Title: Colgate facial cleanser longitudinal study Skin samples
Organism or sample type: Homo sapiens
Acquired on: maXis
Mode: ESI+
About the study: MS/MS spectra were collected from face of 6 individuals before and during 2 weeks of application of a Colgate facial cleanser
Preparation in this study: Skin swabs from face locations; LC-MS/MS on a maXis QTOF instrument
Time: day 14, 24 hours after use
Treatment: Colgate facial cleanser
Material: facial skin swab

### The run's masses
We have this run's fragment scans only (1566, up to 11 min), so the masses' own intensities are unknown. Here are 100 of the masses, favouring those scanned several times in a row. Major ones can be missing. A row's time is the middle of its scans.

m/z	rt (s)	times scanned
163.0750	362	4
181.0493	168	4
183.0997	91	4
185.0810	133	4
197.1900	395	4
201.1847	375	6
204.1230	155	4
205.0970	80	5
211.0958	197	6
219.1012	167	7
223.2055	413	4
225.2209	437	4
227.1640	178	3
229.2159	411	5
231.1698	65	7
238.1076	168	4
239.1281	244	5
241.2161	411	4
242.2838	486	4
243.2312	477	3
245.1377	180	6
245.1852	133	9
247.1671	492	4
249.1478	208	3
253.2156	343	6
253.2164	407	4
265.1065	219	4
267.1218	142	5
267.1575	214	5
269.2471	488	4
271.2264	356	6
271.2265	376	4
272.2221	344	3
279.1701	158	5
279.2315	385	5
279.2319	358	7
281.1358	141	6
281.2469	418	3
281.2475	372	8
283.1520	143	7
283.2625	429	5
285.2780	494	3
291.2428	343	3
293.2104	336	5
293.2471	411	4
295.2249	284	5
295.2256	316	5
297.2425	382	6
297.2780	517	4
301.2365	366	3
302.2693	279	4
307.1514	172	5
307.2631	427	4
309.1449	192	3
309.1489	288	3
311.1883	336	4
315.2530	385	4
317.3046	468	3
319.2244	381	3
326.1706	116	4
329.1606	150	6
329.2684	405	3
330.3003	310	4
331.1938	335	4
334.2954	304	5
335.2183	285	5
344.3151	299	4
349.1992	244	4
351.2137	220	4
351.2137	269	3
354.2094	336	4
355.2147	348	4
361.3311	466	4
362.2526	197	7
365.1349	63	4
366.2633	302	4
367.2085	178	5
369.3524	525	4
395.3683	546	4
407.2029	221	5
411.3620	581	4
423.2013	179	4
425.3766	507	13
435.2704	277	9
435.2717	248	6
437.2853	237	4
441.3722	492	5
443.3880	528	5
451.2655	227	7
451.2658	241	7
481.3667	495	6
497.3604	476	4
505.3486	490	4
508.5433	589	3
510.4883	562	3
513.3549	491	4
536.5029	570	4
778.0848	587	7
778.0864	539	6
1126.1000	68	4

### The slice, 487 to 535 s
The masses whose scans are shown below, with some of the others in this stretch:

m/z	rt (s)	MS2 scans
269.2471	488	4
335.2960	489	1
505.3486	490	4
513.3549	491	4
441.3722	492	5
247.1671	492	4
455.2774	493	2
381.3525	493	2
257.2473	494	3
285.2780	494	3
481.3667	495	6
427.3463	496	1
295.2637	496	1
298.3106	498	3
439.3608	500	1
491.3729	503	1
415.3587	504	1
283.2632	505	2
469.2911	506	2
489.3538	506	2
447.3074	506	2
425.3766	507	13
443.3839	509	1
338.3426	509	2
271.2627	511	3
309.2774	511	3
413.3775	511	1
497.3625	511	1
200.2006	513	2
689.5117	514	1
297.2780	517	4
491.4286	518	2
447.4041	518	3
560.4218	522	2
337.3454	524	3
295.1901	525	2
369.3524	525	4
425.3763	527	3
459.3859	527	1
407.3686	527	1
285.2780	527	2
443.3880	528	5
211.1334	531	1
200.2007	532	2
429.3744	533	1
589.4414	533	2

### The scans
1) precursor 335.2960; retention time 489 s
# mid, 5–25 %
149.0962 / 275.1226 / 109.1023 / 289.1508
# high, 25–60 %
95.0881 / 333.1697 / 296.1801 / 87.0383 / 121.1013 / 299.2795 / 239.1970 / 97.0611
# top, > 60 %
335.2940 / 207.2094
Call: Composition C22H39O2+; not identified further. A better scan would help confirm this. Some main peaks are unassigned, so the spectrum may be mixed.

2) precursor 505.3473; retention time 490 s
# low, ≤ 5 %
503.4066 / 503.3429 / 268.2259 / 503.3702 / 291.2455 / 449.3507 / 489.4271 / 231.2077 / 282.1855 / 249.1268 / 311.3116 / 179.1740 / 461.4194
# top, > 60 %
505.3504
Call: Ion formula probably C30H49O6+. A better scan would help confirm this.

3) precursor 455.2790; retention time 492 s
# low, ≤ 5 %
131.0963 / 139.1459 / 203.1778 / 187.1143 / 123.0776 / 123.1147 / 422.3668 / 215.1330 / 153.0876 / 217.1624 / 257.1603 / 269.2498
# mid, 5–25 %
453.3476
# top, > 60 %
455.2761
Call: Ion formula probably C26H40NaO5+. This ion alone may not settle the call.

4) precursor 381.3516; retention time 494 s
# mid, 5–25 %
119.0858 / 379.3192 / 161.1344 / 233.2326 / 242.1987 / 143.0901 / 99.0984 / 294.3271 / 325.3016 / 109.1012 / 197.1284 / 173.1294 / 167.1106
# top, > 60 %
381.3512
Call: Ion formula probably C28H45+. A better scan would help confirm this.

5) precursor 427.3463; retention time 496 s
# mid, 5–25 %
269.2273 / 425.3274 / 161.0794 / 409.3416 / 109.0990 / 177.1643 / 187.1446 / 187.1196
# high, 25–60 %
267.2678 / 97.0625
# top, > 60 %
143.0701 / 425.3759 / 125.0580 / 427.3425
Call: Formula: undetermined. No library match.

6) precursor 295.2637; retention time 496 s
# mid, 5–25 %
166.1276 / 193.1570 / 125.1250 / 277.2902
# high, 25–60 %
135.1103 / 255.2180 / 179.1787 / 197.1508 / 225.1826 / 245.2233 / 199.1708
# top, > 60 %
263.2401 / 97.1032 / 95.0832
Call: Composition C19H35O2+; not identified further. A better scan would help confirm this. Some main peaks are unassigned, so the spectrum may be mixed.

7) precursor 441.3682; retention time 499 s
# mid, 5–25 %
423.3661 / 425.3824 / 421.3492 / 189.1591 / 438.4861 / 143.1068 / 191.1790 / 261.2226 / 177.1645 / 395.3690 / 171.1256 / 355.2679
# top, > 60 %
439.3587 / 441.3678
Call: Tentative formulas, best first: C30H49O2+ 0.15. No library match.

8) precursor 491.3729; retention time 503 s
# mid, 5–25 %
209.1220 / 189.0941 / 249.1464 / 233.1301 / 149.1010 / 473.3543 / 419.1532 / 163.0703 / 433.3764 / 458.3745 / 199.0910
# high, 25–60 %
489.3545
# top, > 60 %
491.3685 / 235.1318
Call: Ion formula probably C30H51O5+.

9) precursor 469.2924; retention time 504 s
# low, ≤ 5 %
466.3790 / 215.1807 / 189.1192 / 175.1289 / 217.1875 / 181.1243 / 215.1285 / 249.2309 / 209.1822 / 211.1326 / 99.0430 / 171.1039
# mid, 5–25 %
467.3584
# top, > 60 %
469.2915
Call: Ion formula probably C27H42NaO5+. This ion alone may not settle the call.

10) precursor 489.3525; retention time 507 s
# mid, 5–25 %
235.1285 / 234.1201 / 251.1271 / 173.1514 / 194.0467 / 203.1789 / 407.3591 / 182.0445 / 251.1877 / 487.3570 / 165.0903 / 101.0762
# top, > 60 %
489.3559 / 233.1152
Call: Ion formula probably C30H49O5+. A better scan would help confirm this. Estimated probability 0.81.
Annotated peaks:
165.0903 = C10H13O2+
203.1789 = C15H23+
233.1152 = C14H17O3+
251.1271 = C14H19O4+
489.3559 = C30H49O5+ (precursor)

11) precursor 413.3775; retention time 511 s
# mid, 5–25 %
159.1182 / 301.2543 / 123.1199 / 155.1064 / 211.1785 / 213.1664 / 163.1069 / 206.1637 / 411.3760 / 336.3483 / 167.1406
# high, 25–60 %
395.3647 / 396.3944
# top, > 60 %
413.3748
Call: Ion formula probably C29H49O+.

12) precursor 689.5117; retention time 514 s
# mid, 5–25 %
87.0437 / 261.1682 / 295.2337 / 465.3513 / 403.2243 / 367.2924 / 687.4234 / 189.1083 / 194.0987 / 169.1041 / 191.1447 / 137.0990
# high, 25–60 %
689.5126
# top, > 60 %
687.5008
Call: Ion formula probably C36H74NaO10+. This ion alone may not settle the call.

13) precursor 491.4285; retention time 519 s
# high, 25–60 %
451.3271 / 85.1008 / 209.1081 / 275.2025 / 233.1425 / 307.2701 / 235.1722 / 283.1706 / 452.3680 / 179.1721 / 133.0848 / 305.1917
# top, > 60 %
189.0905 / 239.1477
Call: Low-mass fragments fit 85.1008 C6H13+. Formula: undetermined. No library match.

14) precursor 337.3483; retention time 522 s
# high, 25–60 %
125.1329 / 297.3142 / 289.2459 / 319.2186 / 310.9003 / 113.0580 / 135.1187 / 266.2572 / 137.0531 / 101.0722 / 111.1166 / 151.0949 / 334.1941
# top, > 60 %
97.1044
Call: Low-mass fragments fit 125.1329 C9H17+, 111.1166 C8H15+. Formula: undetermined. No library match.

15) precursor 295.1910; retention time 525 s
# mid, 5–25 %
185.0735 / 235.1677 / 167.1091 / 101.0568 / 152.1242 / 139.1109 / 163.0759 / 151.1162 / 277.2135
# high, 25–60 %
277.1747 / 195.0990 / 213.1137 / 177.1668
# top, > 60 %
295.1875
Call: Ion formula probably C17H27O4+. A better scan would help confirm this. Some main peaks are unassigned, so the spectrum may be mixed.

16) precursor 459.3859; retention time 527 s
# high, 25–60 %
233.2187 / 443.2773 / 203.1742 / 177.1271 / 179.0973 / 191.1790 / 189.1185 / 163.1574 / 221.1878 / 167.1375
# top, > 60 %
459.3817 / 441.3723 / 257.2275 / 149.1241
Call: Ion formula probably C30H51O3+. A better scan would help confirm this. Some main peaks are unassigned, so the spectrum may be mixed.

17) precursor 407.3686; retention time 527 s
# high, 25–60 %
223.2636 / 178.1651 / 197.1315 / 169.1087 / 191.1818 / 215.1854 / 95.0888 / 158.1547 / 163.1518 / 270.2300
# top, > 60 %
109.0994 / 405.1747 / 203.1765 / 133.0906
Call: Low-mass fragments fit 158.1547 C9H20NO+. Formula: undetermined. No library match.

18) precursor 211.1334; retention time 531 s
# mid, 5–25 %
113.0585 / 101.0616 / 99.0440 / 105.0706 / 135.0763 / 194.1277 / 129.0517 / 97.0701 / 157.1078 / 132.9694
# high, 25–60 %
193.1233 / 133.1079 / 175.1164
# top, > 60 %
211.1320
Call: Ion formula probably C12H19O3+.

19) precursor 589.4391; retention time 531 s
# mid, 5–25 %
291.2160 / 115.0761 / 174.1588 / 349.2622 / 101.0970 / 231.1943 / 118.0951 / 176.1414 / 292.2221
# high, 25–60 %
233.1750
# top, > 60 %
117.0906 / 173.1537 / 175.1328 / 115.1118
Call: Low-mass fragments fit 115.0761 C6H11O2+, 101.0970 C6H13O+. Formula: undetermined. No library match.

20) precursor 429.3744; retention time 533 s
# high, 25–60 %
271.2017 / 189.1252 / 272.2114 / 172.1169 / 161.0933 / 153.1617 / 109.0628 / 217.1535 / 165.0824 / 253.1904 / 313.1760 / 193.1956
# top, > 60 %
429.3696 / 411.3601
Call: Ion formula probably C29H49O2+. Some main peaks are unassigned, so the spectrum may be mixed.

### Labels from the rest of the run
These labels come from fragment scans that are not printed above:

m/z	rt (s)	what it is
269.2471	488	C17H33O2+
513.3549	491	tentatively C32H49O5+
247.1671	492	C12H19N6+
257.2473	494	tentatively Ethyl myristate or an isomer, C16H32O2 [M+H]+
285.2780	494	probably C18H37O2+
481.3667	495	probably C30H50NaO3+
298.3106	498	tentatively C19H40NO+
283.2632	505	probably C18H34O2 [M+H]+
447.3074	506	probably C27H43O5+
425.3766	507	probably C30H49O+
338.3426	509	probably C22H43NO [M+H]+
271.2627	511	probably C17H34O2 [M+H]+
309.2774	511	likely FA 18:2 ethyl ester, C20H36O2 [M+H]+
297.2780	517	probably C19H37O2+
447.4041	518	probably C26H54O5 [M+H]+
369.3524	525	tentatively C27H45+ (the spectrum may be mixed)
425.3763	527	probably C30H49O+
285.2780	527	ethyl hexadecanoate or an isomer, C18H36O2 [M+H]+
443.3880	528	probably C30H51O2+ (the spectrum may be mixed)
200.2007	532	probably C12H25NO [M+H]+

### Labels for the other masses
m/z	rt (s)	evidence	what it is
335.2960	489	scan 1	probably C22H39O2+ (the spectrum may be mixed)
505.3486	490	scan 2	tentatively C30H49O6+
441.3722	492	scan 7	unknown
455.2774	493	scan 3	tentatively C26H40NaO5+
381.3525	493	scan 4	tentatively C28H45+
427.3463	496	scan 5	unknown
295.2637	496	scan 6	probably C19H35O2+ (the spectrum may be mixed)
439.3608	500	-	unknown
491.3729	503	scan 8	tentatively C30H51O5+
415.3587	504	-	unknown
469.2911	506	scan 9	tentatively C27H42NaO5+
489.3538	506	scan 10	tentatively C30H49O5+
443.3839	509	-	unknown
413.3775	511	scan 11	tentatively C29H49O+
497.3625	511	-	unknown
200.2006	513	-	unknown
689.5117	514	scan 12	tentatively C36H74NaO10+
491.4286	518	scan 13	unknown
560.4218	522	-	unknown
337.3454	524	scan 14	unknown
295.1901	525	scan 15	tentatively C17H27O4+ (the spectrum may be mixed)
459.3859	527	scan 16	tentatively C30H51O3+ (the spectrum may be mixed)
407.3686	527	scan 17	unknown
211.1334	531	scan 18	tentatively C12H19O3+
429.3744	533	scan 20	tentatively C29H49O2+ (the spectrum may be mixed)
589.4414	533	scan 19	unknown